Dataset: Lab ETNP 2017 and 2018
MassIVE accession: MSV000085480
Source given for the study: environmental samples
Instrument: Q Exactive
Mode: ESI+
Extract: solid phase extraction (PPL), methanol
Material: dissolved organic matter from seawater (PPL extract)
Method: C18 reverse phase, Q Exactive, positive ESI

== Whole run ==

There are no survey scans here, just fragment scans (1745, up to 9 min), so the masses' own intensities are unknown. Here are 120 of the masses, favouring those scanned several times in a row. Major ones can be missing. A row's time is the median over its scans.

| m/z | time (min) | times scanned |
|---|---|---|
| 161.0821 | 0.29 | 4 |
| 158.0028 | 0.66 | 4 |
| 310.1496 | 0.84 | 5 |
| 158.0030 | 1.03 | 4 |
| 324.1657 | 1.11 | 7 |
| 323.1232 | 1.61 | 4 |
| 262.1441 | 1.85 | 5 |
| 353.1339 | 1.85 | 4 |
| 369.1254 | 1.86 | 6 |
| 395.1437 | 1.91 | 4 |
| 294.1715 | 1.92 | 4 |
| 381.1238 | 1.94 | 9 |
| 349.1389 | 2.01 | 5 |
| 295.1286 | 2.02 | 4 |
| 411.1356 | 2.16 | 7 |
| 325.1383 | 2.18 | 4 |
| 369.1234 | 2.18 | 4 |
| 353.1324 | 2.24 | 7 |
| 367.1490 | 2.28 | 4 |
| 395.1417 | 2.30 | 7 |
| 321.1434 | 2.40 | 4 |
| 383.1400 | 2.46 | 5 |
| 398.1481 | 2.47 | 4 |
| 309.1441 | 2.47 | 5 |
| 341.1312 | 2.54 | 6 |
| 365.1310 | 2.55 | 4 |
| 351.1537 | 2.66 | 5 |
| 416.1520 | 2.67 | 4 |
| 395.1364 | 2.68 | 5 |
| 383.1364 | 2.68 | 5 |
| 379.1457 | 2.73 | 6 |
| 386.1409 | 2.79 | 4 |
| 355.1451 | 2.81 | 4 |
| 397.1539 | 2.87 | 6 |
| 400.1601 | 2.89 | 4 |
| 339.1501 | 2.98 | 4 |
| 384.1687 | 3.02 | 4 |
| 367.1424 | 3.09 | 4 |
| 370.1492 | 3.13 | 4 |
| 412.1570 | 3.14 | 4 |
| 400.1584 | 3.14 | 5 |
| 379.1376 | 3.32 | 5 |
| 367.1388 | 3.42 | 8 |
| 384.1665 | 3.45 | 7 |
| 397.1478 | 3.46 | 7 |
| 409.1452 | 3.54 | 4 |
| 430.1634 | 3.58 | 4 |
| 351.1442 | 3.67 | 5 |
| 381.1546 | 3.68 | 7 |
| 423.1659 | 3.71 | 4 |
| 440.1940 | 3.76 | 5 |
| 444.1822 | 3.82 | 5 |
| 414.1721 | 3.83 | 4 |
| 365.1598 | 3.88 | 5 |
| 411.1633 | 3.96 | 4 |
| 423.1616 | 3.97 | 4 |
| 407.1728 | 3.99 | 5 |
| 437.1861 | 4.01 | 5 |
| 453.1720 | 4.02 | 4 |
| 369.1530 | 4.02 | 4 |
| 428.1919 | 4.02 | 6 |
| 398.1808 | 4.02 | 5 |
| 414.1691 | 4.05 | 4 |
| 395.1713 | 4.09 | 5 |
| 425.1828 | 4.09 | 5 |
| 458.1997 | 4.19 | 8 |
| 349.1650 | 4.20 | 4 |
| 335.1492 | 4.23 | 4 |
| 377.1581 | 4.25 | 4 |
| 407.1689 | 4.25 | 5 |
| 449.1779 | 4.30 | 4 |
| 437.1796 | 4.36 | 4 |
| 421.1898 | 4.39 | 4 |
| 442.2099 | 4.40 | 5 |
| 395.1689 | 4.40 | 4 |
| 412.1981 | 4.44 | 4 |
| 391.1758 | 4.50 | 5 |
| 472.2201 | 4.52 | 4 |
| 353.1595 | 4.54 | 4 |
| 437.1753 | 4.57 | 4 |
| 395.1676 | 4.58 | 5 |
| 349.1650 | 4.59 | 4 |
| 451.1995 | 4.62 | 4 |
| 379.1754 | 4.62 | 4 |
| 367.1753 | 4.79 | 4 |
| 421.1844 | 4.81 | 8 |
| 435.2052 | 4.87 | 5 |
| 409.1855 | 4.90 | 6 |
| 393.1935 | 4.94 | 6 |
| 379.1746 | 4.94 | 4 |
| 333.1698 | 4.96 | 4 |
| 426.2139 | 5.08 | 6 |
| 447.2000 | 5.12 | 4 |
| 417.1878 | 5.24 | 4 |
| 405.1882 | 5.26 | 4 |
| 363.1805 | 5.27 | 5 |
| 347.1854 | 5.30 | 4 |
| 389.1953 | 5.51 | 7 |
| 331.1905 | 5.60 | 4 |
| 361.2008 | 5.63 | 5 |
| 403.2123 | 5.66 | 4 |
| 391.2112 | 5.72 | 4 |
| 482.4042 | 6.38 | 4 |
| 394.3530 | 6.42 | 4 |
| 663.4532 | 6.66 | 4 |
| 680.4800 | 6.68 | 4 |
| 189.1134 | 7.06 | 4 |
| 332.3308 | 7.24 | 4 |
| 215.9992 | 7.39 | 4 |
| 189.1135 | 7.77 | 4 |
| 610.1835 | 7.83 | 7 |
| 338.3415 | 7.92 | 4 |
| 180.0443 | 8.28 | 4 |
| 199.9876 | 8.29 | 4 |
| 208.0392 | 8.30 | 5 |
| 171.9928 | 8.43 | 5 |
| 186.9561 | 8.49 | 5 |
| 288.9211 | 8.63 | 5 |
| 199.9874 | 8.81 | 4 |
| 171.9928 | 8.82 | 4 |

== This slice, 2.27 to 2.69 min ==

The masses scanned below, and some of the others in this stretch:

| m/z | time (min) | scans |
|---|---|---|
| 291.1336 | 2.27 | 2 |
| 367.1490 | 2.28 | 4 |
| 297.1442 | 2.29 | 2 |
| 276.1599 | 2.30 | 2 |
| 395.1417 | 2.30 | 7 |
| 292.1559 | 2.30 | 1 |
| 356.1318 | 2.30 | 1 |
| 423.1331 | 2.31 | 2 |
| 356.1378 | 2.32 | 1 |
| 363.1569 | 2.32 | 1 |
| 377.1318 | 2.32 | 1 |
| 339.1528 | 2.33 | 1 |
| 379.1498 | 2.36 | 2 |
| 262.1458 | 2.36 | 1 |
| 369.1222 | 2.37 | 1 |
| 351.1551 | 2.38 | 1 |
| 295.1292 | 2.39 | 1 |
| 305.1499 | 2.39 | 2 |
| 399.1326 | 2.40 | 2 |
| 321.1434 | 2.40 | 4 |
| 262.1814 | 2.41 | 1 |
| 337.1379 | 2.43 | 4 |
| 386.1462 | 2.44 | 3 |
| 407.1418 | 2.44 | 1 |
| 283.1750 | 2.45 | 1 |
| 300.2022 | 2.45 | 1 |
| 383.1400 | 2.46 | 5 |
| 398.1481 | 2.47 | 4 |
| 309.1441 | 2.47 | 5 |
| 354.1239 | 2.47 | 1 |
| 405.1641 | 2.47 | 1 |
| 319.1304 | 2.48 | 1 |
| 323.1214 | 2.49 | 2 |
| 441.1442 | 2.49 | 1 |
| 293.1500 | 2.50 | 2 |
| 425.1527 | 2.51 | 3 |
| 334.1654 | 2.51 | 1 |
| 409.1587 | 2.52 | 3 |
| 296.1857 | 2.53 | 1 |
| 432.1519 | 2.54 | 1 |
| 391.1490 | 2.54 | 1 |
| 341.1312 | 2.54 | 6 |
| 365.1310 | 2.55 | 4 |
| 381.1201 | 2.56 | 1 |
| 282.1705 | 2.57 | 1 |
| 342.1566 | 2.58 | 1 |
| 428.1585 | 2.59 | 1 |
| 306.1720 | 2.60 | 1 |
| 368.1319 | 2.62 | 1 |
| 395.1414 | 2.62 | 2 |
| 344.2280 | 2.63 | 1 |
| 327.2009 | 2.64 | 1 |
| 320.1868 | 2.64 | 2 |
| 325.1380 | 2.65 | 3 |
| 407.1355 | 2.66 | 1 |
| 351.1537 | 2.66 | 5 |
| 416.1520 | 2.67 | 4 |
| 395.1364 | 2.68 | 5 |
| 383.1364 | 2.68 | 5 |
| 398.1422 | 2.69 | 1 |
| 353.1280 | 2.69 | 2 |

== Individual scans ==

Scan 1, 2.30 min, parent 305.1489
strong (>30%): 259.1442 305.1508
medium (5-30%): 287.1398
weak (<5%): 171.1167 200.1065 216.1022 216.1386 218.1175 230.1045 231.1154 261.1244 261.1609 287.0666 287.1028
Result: The ion is C16H21N2O4+.
Peak assignments: 259.1442: C15H19N2O2+ loss of CH2O2 | 287.1398: C16H19N2O3+ loss of H2O | 305.1508: C16H21N2O4+ (precursor)

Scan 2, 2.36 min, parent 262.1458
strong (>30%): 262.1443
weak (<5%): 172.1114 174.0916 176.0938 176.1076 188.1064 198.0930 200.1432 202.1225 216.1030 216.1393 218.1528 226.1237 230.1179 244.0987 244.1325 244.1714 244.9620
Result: Mass differences fit 2 H2O to 226.1237, C2H6O to 216.1030.

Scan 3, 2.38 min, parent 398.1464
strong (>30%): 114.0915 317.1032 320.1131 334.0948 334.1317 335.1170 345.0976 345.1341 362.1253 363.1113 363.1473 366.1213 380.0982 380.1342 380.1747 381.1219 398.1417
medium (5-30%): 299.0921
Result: Best ion formula, uncertain: C18H24NO9+. This scan alone may not settle the call.

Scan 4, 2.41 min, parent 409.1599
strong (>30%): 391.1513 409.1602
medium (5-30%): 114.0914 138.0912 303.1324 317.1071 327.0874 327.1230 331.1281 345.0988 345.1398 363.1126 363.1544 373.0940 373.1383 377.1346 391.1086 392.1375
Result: Mass differences fit CH4O to 377.1346, 2 H2O to 373.1383, CH2O2 to 363.1544. Small ions: 138.0912 C8H12NO+, 114.0914 C6H12NO+.

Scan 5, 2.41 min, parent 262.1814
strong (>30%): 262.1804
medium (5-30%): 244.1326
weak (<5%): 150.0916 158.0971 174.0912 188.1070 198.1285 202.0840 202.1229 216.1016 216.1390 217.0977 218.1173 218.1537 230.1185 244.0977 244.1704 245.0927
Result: Mass differences fit H2O to 244.1704, C2H6O to 216.1390. Small ions: 158.0971 C11H12N+, 150.0916 C9H12NO+.

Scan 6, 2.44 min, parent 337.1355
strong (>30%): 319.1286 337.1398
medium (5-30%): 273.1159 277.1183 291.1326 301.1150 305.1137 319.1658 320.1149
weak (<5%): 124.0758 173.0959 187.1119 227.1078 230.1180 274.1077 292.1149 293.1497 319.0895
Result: Mass differences fit 2 H2O to 301.1150, CH3NO to 292.1149. Small ions: 124.0758 C7H10NO+.

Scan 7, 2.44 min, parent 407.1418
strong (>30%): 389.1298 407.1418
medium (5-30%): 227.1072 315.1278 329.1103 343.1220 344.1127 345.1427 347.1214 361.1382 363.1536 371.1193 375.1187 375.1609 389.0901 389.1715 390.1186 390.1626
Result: Ion C21H25FO5P+, likely [M+H]+ of C21H24FO5P; structure open.

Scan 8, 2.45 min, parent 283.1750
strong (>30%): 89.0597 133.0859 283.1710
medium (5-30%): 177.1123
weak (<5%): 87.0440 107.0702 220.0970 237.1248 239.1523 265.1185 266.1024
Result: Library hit: Hexaethylene glycol; C12H26O7; [M+H]+; OCCOCCOCCOCCOCCOCCO. Compound class: Organic oxygen compounds > Organooxygen compounds.
Peak assignments: 87.0440: C4H7O2+ | 89.0597: C4H9O2+ from *CCOCCO | 133.0859: C6H13O3+ from *CCOCCOCCO | 177.1123: C8H17O4+ from *CCOCCOCCOCCO

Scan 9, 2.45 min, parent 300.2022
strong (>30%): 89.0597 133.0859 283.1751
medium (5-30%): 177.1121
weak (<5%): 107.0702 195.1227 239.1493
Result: Appears at about the same time as scan 8, and the two masses fit one molecule, C12H26O7, as [M+H]+ there and [M+NH4]+ here. Hexaethylene glycol, OCCOCCOCCOCCOCCOCCO; C12H26O7, [M+NH4]+. No standard was run. Class: Organooxygen compounds.
Peak assignments: 89.0597: C4H9O2+ from *CCOCCO | 133.0859: C6H13O3+ from *CCOCCOCCO | 283.1751: C12H27O7+ loss of NH3
Candidates for C12H26O7 [M+NH4]+, with the chance of each: Hexaethylene glycol, OCCOCCOCCOCCOCCOCCO: 0.95 | other: 0.05

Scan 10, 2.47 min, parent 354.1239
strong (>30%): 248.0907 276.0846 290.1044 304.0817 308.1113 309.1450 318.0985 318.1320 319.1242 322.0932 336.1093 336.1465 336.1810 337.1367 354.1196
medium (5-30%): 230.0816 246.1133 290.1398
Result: No confident match or formula.

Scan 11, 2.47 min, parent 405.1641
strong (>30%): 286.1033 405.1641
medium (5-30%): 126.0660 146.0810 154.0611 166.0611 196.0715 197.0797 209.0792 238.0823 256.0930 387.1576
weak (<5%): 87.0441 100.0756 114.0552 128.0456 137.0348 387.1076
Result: Small ions: 154.0611 C6H8N3O2+, 146.0810 C6H12NO3+, 126.0660 C5H8N3O+.

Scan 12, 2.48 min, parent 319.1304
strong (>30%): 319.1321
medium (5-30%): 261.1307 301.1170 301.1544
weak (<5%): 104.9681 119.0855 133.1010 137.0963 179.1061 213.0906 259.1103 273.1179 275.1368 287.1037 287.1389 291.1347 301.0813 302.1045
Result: Mass differences fit NH3 to 302.1045, CO to 291.1347, CH4O to 287.1037, C2H4O2 to 259.1103. Small ions: 137.0963 C9H13O+, 133.1010 C10H13+, 119.0855 C9H11+.

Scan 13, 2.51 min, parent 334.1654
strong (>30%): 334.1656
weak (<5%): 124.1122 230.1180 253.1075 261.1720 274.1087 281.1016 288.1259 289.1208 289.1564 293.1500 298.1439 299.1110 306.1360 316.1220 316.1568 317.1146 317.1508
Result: Mass differences fit 2 H2O to 298.1439. Small ions: 124.1122 C8H14N+.

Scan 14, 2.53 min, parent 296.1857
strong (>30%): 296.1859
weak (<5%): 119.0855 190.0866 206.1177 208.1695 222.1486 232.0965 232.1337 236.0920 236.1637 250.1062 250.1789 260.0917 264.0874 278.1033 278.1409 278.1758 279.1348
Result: Best ion formula, uncertain: C16H26NO4+.

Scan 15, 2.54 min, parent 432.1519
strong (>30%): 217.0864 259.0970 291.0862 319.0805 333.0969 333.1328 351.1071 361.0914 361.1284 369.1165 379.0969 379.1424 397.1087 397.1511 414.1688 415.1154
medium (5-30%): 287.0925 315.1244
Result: Ion C18H26NO11+, likely [M+NH4]+ of C18H22O11; structure open.
Peak assignments: 217.0864: C13H13O3+ | 259.0970: C15H15O4+ | 287.0925: C16H15O5+ | 291.0862: C15H15O6+ | 319.0805: C16H15O7+ | 333.0969: C17H17O7+ | 351.1071: C17H19O8+ | 361.0914: C18H17O8+ | 369.1165: C17H21O9+ loss of CH5NO2

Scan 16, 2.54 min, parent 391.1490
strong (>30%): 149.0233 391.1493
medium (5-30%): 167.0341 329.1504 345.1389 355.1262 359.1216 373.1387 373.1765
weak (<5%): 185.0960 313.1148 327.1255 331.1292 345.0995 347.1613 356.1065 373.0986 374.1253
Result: Tentative formulas, best first: C19H23N2O7+, score 0.85. Top candidate: [M+H]+ of C19H22N2O7. If C19H23N2O7+: fragment formulas: 373.1387 C19H21N2O6+, 347.1613 C18H23N2O5+, 331.1292 C17H19N2O5+, 329.1504 C18H21N2O4+, 167.0341 C8H7O4+, 149.0233 C8H5O3+. Mass differences fit H2O to 373.1387.

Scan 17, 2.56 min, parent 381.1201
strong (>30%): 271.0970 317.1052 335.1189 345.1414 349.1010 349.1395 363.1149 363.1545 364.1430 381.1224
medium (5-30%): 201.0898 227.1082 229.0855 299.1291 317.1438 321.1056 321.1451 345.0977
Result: Mass differences fit CH2O2 + H2O to 317.1052.

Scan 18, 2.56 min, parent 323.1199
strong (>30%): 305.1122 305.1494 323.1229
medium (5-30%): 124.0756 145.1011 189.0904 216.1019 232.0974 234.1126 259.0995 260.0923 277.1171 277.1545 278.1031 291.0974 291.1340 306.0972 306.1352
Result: Small ions: 145.1011 C11H13+, 124.0756 C7H10NO+.

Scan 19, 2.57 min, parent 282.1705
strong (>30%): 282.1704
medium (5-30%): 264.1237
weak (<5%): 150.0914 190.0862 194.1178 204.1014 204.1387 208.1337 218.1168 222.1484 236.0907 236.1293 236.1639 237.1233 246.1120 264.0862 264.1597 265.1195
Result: Ion C15H24NO4+, likely [M+H]+ of C15H23NO4; structure open.

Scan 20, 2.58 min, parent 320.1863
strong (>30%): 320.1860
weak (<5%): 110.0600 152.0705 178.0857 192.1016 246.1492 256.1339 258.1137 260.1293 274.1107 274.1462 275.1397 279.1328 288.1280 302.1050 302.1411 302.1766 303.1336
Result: Best ion formula, uncertain: C18H26NO4+. This scan alone may not settle the call.

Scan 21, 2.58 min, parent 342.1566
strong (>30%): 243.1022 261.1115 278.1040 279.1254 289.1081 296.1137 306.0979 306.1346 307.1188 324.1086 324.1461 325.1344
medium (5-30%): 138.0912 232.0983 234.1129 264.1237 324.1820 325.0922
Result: Mass differences fit H2O to 324.1461, H2O + NH3 to 307.1188, 2 H2O to 306.1346. Small ions: 138.0912 C8H12NO+.

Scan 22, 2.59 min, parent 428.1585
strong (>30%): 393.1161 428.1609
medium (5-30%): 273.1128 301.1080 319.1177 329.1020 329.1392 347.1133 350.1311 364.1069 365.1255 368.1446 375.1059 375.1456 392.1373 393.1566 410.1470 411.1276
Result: Mass differences fit H2O to 410.1470, 2 H2O to 392.1373.

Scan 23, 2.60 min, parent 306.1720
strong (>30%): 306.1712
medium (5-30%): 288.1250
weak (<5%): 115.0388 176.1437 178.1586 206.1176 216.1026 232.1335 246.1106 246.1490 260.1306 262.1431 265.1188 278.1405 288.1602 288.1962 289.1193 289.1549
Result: Mass differences fit C2H4 to 278.1405, C2H6O to 260.1306. Small ions: 115.0388 C5H7O3+.

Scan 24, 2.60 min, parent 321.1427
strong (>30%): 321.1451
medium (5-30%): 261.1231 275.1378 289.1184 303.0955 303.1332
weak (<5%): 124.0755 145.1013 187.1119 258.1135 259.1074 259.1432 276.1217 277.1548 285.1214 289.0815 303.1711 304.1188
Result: The ion is C16H21N2O5+.
Peak assignments: 124.0755: C7H10NO+ | 145.1013: C11H13+ | 187.1119: C13H15O+ | 258.1135: C15H16NO3+ loss of CH5NO2 | 259.1074: C14H15N2O3+ loss of C2H6O2 | 259.1432: C15H19N2O2+ loss of CH2O3 | 261.1231: C14H17N2O3+ loss of C2H4O2 | 275.1378: C15H19N2O3+ loss of CH2O2 | 277.1548: C15H21N2O3+ loss of CO2 | 289.1184: C15H17N2O4+ loss of CH4O | 303.1332: C16H19N2O4+ loss of H2O | 304.1188: C16H18NO5+ loss of NH3 | 321.1451: C16H21N2O5+ (precursor)

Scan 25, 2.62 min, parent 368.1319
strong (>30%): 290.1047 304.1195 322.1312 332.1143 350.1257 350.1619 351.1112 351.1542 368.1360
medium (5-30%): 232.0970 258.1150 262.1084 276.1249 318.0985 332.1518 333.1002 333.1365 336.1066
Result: Best ion formula, uncertain: C17H22NO8+. This scan alone may not settle the call.

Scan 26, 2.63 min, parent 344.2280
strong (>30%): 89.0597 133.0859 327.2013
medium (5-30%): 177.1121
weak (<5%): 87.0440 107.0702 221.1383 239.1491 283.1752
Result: heptaethylene glycol, OCCOCCOCCOCCOCCOCCOCCO; C14H30O8, [M+NH4]+. No standard was run. Class: Organooxygen compounds.
Peak assignments: 89.0597: C4H9O2+ from *CCOCCO | 133.0859: C6H13O3+ from *CCOCCOCCO | 177.1121: C8H17O4+ from *CCOCCOCCOCCO | 327.2013: C14H31O8+ loss of NH3
Candidates for C14H30O8 [M+NH4]+, with the chance of each: heptaethylene glycol, OCCOCCOCCOCCOCCOCCOCCO: 0.96 | other: 0.04

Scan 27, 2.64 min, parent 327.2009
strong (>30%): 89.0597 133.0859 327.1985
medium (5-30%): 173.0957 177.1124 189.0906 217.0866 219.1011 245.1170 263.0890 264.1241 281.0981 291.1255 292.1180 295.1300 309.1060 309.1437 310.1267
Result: Appears at about the same time as scan 26, and together they fit one molecule, C14H30O8, as [M+NH4]+ there and [M+H]+ here. Tentatively heptaethylene glycol, OCCOCCOCCOCCOCCOCCOCCO or a related isomer (C14H30O8, [M+H]+).
Peak assignments: 89.0597: C4H9O2+ | 133.0859: C6H13O3+ | 173.0957: C12H13O+ | 177.1124: C8H17O4+ | 327.1985: C14H31O8+ (precursor)
Candidates for C14H30O8 [M+H]+, with the chance of each: heptaethylene glycol, OCCOCCOCCOCCOCCOCCOCCO: 0.14 | other: 0.86

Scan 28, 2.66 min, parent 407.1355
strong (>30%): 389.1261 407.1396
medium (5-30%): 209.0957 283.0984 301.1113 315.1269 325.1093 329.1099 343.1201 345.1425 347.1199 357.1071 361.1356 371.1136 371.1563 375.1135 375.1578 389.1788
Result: Mass differences fit H2O to 389.1261, 2 H2O to 371.1136, CH2O2 + H2O to 343.1201.

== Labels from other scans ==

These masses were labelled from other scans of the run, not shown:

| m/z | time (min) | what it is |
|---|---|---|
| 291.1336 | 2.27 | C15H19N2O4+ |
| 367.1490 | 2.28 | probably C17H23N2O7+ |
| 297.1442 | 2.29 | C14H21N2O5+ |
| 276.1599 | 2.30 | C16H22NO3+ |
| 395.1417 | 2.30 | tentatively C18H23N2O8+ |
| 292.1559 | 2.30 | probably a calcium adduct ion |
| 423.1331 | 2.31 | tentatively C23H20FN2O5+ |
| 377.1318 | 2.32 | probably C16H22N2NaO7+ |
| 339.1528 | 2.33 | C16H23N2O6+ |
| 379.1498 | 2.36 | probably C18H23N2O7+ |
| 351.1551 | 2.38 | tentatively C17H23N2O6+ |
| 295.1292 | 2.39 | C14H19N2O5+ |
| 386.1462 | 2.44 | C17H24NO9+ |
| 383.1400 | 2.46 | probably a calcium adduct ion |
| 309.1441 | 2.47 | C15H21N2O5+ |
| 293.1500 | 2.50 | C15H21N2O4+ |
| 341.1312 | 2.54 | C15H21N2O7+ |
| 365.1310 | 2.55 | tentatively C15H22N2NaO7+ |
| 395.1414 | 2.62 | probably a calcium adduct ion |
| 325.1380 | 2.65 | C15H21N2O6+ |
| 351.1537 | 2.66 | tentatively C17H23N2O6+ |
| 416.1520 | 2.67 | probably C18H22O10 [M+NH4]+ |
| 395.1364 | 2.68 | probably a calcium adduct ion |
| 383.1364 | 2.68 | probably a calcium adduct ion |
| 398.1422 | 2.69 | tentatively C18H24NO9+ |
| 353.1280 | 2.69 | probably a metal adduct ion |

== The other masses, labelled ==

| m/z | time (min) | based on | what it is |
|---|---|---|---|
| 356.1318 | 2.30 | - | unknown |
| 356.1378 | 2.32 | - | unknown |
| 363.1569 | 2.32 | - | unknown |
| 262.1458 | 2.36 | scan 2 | unknown |
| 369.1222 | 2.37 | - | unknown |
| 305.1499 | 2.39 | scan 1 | C16H21N2O4+ |
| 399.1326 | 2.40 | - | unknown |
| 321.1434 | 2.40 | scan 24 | C16H21N2O5+ |
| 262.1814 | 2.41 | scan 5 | unknown |
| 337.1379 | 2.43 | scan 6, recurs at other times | unknown (perhaps background, or a peak's tail) |
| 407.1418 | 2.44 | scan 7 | probably C21H24FO5P [M+H]+ |
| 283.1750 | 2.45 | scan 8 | putatively Hexaethylene glycol, C12H26O7 [M+H]+, usually a lab contaminant |
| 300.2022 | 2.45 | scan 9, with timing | probably [M+NH4]+ of the molecule that gives 283.1750 (putatively Hexaethylene glycol), usually a lab contaminant |
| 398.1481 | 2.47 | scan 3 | tentatively C18H24NO9+ |
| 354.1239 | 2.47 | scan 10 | unknown |
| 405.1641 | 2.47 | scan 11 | unknown |
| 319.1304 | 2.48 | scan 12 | unknown |
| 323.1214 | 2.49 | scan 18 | unknown |
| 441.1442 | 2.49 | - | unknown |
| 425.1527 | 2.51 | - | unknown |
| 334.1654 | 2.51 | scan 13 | unknown |
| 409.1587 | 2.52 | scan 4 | unknown |
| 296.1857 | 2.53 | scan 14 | tentatively C16H26NO4+ |
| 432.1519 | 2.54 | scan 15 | probably C18H22O11 [M+NH4]+ |
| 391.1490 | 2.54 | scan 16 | unknown |
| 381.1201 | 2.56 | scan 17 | unknown |
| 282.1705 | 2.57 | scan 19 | probably C15H23NO4 [M+H]+ |
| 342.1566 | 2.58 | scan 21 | unknown |
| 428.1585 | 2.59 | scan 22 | unknown |
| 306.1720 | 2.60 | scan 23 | unknown |
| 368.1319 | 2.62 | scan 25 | tentatively C17H22NO8+ |
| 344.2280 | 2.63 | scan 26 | heptaethylene glycol, C14H30O8 [M+NH4]+, usually a lab contaminant |
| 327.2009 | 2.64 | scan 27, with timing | probably [M+H]+ of the molecule that gives 344.2280 (heptaethylene glycol), usually a lab contaminant |
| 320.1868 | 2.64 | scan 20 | tentatively C18H26NO4+ |
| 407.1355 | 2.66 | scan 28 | unknown |

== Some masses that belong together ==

- At 2.45 min, 2 masses probably come from one molecule, putatively Hexaethylene glycol (C12H26O7), usually a lab contaminant: 283.1750 [M+H]+ and 300.2022 [M+NH4]+.
- At 2.63 min, 2 masses probably come from one molecule, heptaethylene glycol (C14H30O8), usually a lab contaminant: 344.2280 [M+NH4]+ and 327.2009 [M+H]+.